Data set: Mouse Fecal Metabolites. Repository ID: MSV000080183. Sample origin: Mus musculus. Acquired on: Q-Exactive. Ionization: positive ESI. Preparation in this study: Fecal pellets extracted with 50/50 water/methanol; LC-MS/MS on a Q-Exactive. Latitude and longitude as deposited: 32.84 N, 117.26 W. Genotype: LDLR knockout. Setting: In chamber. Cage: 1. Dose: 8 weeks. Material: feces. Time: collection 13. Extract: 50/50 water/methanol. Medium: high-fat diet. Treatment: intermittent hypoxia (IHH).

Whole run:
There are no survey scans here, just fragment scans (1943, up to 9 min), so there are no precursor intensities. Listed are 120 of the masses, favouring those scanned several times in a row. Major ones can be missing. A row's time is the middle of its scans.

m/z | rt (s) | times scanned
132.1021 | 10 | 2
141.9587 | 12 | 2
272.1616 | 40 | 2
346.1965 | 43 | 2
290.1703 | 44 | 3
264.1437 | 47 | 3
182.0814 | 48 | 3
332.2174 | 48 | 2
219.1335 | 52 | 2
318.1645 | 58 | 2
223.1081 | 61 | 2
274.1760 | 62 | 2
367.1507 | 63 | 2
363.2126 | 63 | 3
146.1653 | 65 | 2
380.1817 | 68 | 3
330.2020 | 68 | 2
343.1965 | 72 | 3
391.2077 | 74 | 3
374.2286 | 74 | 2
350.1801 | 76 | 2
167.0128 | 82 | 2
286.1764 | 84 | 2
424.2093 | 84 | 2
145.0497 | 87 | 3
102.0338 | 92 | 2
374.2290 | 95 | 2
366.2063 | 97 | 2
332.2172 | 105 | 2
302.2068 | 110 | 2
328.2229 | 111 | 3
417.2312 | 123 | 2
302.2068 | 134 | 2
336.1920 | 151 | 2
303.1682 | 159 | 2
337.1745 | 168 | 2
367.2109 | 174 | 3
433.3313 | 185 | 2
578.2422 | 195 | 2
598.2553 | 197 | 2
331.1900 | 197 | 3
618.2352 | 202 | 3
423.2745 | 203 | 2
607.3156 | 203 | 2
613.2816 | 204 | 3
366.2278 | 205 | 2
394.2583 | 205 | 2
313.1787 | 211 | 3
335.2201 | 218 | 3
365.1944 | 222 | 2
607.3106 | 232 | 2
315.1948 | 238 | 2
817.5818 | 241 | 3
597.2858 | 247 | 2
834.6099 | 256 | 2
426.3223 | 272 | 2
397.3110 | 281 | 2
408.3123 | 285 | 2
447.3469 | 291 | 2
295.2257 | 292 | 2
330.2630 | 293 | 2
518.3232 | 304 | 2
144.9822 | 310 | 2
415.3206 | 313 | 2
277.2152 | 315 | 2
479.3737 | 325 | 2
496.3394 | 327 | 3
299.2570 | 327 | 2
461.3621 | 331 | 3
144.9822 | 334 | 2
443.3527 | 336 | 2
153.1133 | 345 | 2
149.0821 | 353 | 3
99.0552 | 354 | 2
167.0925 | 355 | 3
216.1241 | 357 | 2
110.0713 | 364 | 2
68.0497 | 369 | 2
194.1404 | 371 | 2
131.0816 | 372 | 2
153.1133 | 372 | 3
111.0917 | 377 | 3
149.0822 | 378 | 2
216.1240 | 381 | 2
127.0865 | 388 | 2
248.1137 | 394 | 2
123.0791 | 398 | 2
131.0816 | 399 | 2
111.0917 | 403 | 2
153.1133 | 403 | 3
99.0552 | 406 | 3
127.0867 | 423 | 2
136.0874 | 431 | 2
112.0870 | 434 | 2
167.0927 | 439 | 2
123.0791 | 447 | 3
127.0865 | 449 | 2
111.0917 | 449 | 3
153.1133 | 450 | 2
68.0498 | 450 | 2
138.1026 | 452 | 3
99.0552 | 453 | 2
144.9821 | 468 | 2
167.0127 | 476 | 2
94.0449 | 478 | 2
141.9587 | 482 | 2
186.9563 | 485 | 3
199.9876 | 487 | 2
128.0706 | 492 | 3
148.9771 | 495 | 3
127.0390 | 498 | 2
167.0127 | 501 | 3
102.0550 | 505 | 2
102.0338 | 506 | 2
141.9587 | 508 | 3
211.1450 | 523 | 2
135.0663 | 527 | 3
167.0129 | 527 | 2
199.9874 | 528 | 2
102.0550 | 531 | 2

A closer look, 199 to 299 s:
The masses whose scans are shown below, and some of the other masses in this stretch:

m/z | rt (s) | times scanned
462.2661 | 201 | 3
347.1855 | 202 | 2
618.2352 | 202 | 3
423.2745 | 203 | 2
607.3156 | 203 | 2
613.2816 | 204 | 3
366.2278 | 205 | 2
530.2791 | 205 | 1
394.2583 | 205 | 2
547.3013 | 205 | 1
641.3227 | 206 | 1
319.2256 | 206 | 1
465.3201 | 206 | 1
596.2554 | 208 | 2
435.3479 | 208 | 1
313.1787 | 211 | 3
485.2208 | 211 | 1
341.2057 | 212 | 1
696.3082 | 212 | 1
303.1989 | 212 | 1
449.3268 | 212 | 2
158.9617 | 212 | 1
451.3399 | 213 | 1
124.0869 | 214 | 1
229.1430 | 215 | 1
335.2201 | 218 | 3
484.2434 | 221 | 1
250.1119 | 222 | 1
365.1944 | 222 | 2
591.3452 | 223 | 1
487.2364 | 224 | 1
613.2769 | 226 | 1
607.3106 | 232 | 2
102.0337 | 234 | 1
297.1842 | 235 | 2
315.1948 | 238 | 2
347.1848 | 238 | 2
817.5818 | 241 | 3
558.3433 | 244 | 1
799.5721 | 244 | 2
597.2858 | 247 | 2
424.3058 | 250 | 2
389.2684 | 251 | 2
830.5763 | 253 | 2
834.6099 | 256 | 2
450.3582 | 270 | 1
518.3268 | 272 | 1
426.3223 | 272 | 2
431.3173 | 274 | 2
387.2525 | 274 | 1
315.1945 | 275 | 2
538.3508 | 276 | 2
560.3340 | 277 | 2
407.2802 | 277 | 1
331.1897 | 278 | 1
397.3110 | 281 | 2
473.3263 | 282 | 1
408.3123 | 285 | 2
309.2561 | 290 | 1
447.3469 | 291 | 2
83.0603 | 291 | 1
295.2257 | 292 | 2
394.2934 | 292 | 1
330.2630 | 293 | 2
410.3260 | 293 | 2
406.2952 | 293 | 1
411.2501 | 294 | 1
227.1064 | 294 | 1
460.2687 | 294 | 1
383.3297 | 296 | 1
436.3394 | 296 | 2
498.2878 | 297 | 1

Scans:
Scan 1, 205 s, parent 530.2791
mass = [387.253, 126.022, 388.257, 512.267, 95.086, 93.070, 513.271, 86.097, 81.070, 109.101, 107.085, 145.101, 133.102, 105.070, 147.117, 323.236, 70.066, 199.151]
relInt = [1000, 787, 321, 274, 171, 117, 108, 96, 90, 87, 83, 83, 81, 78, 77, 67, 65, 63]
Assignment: Best ion formula, uncertain: C26H44NO8S+.
Fragment ions:
m/z 512.267 C26H42NO7S+
m/z 387.253 C24H35O4+
m/z 323.236 C23H31O+
m/z 199.151 C12H23S+
m/z 147.117 C11H15+
m/z 145.101 C11H13+
m/z 133.102 C10H13+
m/z 126.022 C2H8NO3S+
m/z 109.101 C8H13+
m/z 107.085 C8H11+
m/z 105.070 C8H9+
m/z 95.086 C7H11+
m/z 93.070 C7H9+
m/z 86.097 C5H12N+
m/z 81.070 C6H9+
m/z 70.066 C4H8N+

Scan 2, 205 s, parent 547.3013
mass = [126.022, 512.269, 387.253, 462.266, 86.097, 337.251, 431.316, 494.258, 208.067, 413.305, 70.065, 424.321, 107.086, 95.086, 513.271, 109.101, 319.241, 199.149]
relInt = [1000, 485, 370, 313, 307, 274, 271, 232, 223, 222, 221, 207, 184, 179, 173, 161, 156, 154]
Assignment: Best ion formula, uncertain: C26H47N2O8S+. This ion alone may not settle the call.
Fragment ions:
m/z 512.269 C26H42NO7S+
m/z 494.258 C26H40NO6S+
m/z 431.316 C24H47O4S+
m/z 424.321 C25H44O5+•
m/z 387.253 C24H35O4+
m/z 208.067 C10H12N2OS+•
m/z 199.149 C15H19+
m/z 126.022 C2H8NO3S+
m/z 109.101 C8H13+
m/z 107.086 C8H11+
m/z 95.086 C7H11+
m/z 86.097 C5H12N+
m/z 70.065 C4H8N+

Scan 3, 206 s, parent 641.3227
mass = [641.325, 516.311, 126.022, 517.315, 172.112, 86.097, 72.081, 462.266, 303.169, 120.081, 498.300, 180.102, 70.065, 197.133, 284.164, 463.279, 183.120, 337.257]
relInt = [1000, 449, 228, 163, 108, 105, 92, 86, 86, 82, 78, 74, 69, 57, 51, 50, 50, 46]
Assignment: Fragments with one fitting formula: 172.112 C12H14N+, 120.081 C8H10N+, 86.097 C5H12N+, 72.081 C4H10N+, 70.065 C4H8N+. Possible markers: 120.081 (phenylalanine immonium), 86.097 (leucine or isoleucine immonium), 70.065 (proline immonium).

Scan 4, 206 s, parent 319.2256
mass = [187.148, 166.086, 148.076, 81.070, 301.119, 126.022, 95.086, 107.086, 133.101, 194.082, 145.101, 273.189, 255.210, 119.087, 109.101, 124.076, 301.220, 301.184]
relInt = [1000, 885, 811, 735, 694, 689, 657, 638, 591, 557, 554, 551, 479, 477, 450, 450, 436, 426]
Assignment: Ion formula C20H31O3+; adduct and structure open.

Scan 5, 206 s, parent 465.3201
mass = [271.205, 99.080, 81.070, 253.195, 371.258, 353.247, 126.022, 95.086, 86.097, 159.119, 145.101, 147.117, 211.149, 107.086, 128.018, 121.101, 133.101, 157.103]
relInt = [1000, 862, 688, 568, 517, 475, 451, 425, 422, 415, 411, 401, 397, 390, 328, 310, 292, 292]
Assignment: Fragments with one fitting formula: 147.117 C11H15+, 145.101 C11H13+, 133.101 C10H13+, 121.101 C9H13+, 107.086 C8H11+, 95.086 C7H11+, 86.097 C5H12N+, 81.070 C6H9+. Possible markers: 86.097 (leucine or isoleucine immonium).

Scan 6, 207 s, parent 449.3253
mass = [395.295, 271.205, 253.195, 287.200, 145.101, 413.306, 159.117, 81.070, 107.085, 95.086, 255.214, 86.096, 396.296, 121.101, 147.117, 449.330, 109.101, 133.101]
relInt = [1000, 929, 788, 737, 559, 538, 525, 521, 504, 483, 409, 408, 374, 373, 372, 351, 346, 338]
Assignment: Neutral losses: 2 H2O to 413.306, 3 H2O to 395.295. Fragments with one fitting formula: 159.117 C12H15+, 147.117 C11H15+, 145.101 C11H13+, 133.101 C10H13+, 121.101 C9H13+, 109.101 C8H13+, 107.085 C8H11+, 95.086 C7H11+, 86.096 C5H12N+, 81.070 C6H9+. Possible markers: 86.096 (leucine or isoleucine immonium).

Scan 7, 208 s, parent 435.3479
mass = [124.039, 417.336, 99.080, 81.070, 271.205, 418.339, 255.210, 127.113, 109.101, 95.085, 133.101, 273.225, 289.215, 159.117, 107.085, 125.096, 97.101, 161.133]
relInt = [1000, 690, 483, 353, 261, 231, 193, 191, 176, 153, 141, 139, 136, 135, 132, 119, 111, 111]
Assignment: Neutral losses: H2O to 417.336. Fragments with one fitting formula: 161.133 C12H17+, 159.117 C12H15+, 133.101 C10H13+, 109.101 C8H13+, 107.085 C8H11+, 97.101 C7H13+, 95.085 C7H11+, 81.070 C6H9+.

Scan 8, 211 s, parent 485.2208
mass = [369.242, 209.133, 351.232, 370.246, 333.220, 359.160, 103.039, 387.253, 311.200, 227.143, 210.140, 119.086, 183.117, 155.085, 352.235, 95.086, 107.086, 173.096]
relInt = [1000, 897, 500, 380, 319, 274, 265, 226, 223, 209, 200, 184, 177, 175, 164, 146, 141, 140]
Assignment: Fragments with one fitting formula: 155.085 C12H11+, 119.086 C9H11+, 107.086 C8H11+, 103.039 C4H7O3+, 95.086 C7H11+.

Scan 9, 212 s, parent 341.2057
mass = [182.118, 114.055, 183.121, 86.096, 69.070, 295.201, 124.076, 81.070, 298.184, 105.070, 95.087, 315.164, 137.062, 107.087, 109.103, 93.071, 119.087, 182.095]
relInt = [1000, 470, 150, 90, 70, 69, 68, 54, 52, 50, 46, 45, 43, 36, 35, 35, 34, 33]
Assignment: C17H29N2O5+; most likely C17H28N2O5 as [M+H]+. No structure assigned. Likely class: Carboxylic acids and derivatives. A better scan would help confirm this.
Fragment ions:
m/z 295.201 C16H27N2O3+
m/z 182.118 C10H16NO2+
m/z 124.076 C7H10NO+
m/z 114.055 C5H8NO2+
m/z 105.070 C8H9+
m/z 95.087 C7H11+
m/z 86.096 C5H12N+
m/z 81.070 C6H9+
m/z 69.070 C5H9+

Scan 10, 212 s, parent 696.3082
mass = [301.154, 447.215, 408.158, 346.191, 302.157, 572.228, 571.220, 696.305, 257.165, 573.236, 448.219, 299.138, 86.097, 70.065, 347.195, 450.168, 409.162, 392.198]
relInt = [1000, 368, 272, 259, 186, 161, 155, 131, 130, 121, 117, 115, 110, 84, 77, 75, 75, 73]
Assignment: C35H46N5O8S+; most likely C35H45N5O8S as [M+H]+. No structure assigned. Likely class: Tetrapyrroles and derivatives.
Fragment ions:
m/z 696.305 C35H46N5O8S+ precursor
m/z 571.220 C28H35N4O7S+
m/z 257.165 C16H21N2O+
m/z 86.097 C5H12N+
m/z 70.065 C4H8N+

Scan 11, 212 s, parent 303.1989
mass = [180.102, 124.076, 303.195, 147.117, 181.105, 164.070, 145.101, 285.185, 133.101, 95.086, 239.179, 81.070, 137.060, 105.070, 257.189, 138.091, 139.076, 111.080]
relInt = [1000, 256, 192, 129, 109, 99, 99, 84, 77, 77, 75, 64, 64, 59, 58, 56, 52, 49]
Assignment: Fragments with one fitting formula: 95.086 C7H11+, 81.070 C6H9+.

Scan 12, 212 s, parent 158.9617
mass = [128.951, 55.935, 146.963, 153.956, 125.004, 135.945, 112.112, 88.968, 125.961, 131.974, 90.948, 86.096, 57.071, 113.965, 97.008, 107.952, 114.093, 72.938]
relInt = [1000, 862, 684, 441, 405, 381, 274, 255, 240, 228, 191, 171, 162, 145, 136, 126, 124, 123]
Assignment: Likely salt cluster ion.

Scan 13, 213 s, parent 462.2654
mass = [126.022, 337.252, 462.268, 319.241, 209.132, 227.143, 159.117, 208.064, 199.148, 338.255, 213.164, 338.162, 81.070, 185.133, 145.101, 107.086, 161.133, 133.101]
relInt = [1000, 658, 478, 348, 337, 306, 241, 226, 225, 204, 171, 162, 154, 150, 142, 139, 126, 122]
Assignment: Best ion formula, uncertain: C26H40NO4S+.
Fragment ions:
m/z 462.268 C26H40NO4S+ precursor
m/z 337.252 C24H33O+
m/z 319.241 C24H31+
m/z 227.143 C16H19O+
m/z 213.164 C16H21+
m/z 209.132 C16H17+
m/z 208.064 C7H14NO4S+
m/z 199.148 C15H19+
m/z 185.133 C14H17+
m/z 161.133 C12H17+
m/z 159.117 C12H15+
m/z 145.101 C11H13+
m/z 133.101 C10H13+
m/z 126.022 C2H8NO3S+
m/z 107.086 C8H11+
m/z 81.070 C6H9+

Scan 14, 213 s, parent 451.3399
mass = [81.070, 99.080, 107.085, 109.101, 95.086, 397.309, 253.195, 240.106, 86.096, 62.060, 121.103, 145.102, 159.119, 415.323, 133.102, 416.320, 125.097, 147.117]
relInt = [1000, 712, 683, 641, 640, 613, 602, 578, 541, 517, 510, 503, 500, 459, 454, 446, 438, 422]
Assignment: Neutral losses: 3 H2O to 397.309. Fragments with one fitting formula: 147.117 C11H15+, 145.102 C11H13+, 133.102 C10H13+, 109.101 C8H13+, 107.085 C8H11+, 95.086 C7H11+, 86.096 C5H12N+, 81.070 C6H9+, 62.060 C2H8NO+. Possible markers: 86.096 (leucine or isoleucine immonium).

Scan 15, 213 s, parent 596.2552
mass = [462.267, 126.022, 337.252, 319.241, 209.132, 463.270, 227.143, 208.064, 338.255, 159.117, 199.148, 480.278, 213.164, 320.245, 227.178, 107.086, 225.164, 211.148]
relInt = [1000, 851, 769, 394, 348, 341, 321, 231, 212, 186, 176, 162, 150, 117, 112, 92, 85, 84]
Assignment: Tentatively 3-Sulfocholyltaurine, CC(CCC(=O)NCCS(=O)(=O)O)C1CCC2C3C(O)CC4CC(OS(=O)(=O)O)CCC4(C)C3CC(O)C12C or a related isomer (C26H45NO10S2, [M+H]+). Likely class: Steroids and steroid derivatives.
Candidates for C26H45NO10S2 [M+H]+, with the chance of each:
0.40 3-Sulfocholyltaurine, CC(CCC(=O)NCCS(=O)(=O)O)C1CCC2C3C(O)CC4CC(OS(=O)(=O)O)CCC4(C)C3CC(O)C12C
0.13 CC(CCC(=O)NCCS(=O)(=O)O)C1CCC2C3C(OS(=O)(=O)O)CC4CC(O)CCC4(C)C3CC(O)C12C
0.06 CC(CCC(=O)NCCS(=O)(=O)O)C1CCC2C3C(OS(=O)(=O)O)C(O)C4CC(O)CCC4(C)C3CCC12C
0.41 other
Fragment ions:
m/z 462.267 C22H40NO9+
m/z 337.252 C24H33O+
m/z 319.241 C24H31+
m/z 227.178 C17H23+
m/z 227.143 C16H19O+
m/z 225.164 C17H21+
m/z 213.164 C16H21+
m/z 211.148 C16H19+
m/z 209.132 C16H17+
m/z 208.064 C7H14NO4S+
m/z 199.148 C15H19+
m/z 159.117 C12H15+
m/z 126.022 C2H8NO3S+
m/z 107.086 C8H11+

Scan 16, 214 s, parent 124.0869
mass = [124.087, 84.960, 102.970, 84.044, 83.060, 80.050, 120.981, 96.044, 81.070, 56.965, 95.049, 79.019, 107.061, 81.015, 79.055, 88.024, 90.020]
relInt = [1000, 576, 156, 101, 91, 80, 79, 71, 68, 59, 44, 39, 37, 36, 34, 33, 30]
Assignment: Best ion formula, uncertain: C6H10N3+. This spectrum alone may not be enough to confirm it.

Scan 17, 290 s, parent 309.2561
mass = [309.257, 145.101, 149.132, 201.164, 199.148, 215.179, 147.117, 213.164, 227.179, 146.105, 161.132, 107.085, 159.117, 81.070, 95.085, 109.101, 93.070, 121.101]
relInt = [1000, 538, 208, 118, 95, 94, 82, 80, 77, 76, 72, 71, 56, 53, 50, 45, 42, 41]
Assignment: Best ion formula, uncertain: C23H33+. May be an in-source fragment.
Fragment ions:
m/z 309.257 C23H33+ precursor
m/z 227.179 C17H23+
m/z 215.179 C16H23+
m/z 213.164 C16H21+
m/z 201.164 C15H21+
m/z 199.148 C15H19+
m/z 161.132 C12H17+
m/z 159.117 C12H15+
m/z 149.132 C11H17+
m/z 147.117 C11H15+
m/z 145.101 C11H13+
m/z 121.101 C9H13+
m/z 109.101 C8H13+
m/z 107.085 C8H11+
m/z 95.085 C7H11+
m/z 93.070 C7H9+
m/z 81.070 C6H9+

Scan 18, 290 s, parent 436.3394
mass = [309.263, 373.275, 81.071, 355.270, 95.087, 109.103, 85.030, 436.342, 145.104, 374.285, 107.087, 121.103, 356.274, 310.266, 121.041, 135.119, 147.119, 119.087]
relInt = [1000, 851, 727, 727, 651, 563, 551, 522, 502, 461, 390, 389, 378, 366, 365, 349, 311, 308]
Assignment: Best ion formula, uncertain: C26H46NO4+.

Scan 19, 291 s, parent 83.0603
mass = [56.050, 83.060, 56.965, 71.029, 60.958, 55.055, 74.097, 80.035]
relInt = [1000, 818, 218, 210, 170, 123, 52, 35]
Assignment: [M+H]+ of C4H6N2; best candidate, uncertain: Fomepizole, Cc1cn[nH]c1. Likely class: Azoles.
Candidates for C4H6N2 [M+H]+, with the chance of each:
0.67 Fomepizole, Cc1cn[nH]c1
0.07 4-methylimidazole, Cc1cnc[nH]1
0.26 other
Fragment ions:
m/z 83.060 C4H7N2+ precursor
m/z 56.050 C3H6N+

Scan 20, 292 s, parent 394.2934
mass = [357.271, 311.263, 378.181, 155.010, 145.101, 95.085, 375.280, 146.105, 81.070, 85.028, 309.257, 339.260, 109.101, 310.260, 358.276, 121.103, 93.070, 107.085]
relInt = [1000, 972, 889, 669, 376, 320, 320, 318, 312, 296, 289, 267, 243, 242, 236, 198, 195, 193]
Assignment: Ion formula C23H40NO4+; adduct and structure open. A better scan would help confirm this.

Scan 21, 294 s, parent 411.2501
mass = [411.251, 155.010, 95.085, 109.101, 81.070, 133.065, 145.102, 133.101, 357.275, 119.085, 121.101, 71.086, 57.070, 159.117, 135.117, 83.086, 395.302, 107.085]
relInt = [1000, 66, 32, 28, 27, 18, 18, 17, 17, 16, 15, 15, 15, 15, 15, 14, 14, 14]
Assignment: Fragments with one fitting formula: 159.117 C12H15+, 145.102 C11H13+, 135.117 C10H15+, 133.101 C10H13+, 121.101 C9H13+, 119.085 C9H11+, 109.101 C8H13+, 107.085 C8H11+, 95.085 C7H11+, 83.086 C6H11+, 81.070 C6H9+, 71.086 C5H11+, 57.070 C4H9+.

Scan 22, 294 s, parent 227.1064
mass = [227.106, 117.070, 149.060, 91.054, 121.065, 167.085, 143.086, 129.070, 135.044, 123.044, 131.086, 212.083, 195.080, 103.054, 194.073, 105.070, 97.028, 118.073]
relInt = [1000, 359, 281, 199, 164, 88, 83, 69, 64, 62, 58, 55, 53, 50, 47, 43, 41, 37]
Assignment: [M+H]+ of C15H14O2; best candidate, uncertain: Pinosylvin methyl ether, COc1cc(O)cc(C=Cc2ccccc2)c1.
Candidates for C15H14O2 [M+H]+, with the chance of each:
0.65 Pinosylvin methyl ether, COc1cc(O)cc(C=Cc2ccccc2)c1
0.04 C=C1C(OC)=CC(=O)C1C=Cc1ccccc1
0.03 5-methoxy-2-[(E)-2-phenylethenyl]phenol, COc1ccc(C=Cc2ccccc2)c(O)c1
0.28 other
Fragment ions:
m/z 227.106 C15H15O2+ precursor
m/z 212.083 C14H12O2+•
m/z 195.080 C14H11O+
m/z 194.073 C14H10O+•
m/z 167.085 C13H11+
m/z 149.060 C9H9O2+
m/z 143.086 C11H11+
m/z 135.044 C8H7O2+
m/z 131.086 C10H11+
m/z 129.070 C10H9+
m/z 123.044 C7H7O2+
m/z 121.065 C8H9O+
m/z 117.070 C9H9+
m/z 105.070 C8H9+
m/z 103.054 C8H7+
m/z 97.028 C5H5O2+
m/z 91.054 C7H7+

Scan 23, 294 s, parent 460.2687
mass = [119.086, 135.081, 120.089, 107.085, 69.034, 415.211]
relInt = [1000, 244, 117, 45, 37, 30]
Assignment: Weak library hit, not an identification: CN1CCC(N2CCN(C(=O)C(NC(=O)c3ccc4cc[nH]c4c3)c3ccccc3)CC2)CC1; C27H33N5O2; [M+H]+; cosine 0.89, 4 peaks. Fragments with one fitting formula: 119.086 C9H11+.

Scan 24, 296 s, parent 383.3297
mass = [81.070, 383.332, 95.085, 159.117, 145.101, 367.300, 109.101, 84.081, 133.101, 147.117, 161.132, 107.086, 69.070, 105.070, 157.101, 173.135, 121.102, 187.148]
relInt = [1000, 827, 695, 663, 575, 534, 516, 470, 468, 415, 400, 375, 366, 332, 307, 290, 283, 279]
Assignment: Fragments with one fitting formula: 161.132 C12H17+, 159.117 C12H15+, 157.101 C12H13+, 147.117 C11H15+, 145.101 C11H13+, 133.101 C10H13+, 121.102 C9H13+, 109.101 C8H13+, 107.086 C8H11+, 105.070 C8H9+, 95.085 C7H11+, 84.081 C5H10N+, 81.070 C6H9+, 69.070 C5H9+. Possible markers: 84.081 (lysine or pipecolate immonium).

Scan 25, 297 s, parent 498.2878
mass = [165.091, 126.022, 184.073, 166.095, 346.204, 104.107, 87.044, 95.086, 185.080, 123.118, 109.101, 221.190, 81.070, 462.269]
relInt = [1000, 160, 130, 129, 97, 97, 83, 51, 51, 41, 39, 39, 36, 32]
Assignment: C26H44NO6S+; most likely C26H43NO6S as [M+H]+. No structure assigned.
Candidates for C26H43NO6S [M+H]+, with the chance of each:
0.15 Cc1c(C)c2c(c(C)c1O)CCC(C)(CCCC(C)CCCC(C)C(=O)NCCS(=O)(=O)O)O2 (in silico)
0.85 other
Fragment ions:
m/z 346.204 C17H32NO4S+
m/z 165.091 C10H13O2+
m/z 126.022 C2H8NO3S+
m/z 104.107 C5H14NO+
m/z 95.086 C7H11+
m/z 87.044 C4H7O2+

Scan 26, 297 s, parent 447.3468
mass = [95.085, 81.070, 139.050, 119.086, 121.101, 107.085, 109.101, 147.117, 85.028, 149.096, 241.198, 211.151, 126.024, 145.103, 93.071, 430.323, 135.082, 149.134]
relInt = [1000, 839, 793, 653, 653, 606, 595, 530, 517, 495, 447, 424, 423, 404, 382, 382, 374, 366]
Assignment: Neutral losses: NH3 to 430.323. Fragments with one fitting formula: 147.117 C11H15+, 121.101 C9H13+, 119.086 C9H11+, 109.101 C8H13+, 107.085 C8H11+, 95.085 C7H11+, 93.071 C7H9+, 85.028 C4H5O2+, 81.070 C6H9+.

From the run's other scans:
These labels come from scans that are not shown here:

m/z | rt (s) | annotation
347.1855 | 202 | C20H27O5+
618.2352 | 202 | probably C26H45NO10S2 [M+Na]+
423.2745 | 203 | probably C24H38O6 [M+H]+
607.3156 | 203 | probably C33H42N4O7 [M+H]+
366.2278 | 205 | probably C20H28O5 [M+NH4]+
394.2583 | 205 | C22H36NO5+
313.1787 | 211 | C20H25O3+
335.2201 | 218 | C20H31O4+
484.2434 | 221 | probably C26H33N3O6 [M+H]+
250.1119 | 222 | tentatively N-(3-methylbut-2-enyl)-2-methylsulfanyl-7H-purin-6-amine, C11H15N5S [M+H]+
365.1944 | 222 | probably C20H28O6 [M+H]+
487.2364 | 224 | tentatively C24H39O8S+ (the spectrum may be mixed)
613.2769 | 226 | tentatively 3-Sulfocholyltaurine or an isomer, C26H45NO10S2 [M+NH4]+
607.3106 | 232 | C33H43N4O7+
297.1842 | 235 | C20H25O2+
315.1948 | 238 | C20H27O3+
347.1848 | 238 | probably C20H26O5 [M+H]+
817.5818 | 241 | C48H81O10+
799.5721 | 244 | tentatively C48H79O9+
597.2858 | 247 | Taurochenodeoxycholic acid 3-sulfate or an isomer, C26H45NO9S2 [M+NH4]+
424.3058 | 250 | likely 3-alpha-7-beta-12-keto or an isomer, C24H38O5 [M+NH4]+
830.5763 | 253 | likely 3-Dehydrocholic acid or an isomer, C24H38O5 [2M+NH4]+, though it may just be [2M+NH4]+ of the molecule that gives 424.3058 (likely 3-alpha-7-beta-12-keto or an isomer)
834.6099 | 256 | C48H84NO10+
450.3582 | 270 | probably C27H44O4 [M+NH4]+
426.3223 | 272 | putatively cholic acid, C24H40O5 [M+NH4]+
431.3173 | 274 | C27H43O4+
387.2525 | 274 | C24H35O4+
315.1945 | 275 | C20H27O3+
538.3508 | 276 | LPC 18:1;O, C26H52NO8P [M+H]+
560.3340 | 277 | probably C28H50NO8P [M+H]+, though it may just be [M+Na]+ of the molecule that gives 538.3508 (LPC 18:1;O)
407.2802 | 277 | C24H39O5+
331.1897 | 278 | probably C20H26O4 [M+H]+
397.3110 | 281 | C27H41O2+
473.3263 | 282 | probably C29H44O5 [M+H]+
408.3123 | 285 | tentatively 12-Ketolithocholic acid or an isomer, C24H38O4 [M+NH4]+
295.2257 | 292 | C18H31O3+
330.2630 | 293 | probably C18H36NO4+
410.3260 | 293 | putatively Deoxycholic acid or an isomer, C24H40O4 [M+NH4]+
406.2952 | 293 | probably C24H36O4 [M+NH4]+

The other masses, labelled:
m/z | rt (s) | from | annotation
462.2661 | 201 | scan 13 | tentatively C26H40NO4S+
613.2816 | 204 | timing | probably [M+NH4]+ of the molecule that gives 596.2554 (tentatively 3-Sulfocholyltaurine or an isomer)
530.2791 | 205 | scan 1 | tentatively C26H44NO8S+
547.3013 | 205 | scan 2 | tentatively C26H47N2O8S+
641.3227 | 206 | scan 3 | no label
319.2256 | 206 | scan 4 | probably C20H31O3+
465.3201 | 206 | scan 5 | no label
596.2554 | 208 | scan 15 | tentatively 3-Sulfocholyltaurine or an isomer, C26H45NO10S2 [M+H]+
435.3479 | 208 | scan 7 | no label
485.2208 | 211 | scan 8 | no label
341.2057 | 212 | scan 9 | probably C17H28N2O5 [M+H]+
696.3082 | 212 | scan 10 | probably C35H45N5O8S [M+H]+
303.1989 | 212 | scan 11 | no label
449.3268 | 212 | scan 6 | no label
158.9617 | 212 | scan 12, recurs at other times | probably a salt cluster ion (perhaps background, or a peak's tail)
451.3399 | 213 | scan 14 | no label
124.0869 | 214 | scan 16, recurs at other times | tentatively C6H10N3+ (perhaps background, or a peak's tail)
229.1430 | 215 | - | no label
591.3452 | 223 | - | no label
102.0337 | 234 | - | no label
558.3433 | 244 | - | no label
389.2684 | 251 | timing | probably [M+H-H2O]+ of the molecule that gives 424.3058 (likely 3-alpha-7-beta-12-keto or an isomer)
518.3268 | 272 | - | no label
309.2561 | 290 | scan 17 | tentatively C23H33+
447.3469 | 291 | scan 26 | no label
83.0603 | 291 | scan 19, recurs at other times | tentatively Fomepizole, C4H6N2 [M+H]+ (perhaps background, or a peak's tail)
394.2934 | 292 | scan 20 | probably C23H40NO4+
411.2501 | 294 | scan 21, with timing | probably [M+Na]+ of the molecule that gives 406.2952 (C24H36O4)
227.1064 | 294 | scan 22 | tentatively Pinosylvin methyl ether, C15H14O2 [M+H]+
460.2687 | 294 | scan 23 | no label
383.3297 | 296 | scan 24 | no label
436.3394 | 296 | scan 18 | tentatively C26H46NO4+
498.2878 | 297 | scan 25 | probably C26H43NO6S [M+H]+

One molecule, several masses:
- At 208 s, 2 masses probably come from one molecule, tentatively 3-Sulfocholyltaurine or an isomer (C26H45NO10S2): 596.2554 [M+H]+ and 613.2816 [M+NH4]+.
- At 250 s, 2 masses probably come from one molecule, likely 3-alpha-7-beta-12-keto or an isomer (C24H38O5): 424.3058 [M+NH4]+ and 389.2684 [M+H-H2O]+.
- At 293 s, 2 masses probably come from one molecule, C24H36O4: 406.2952 [M+NH4]+ and 411.2501 [M+Na]+.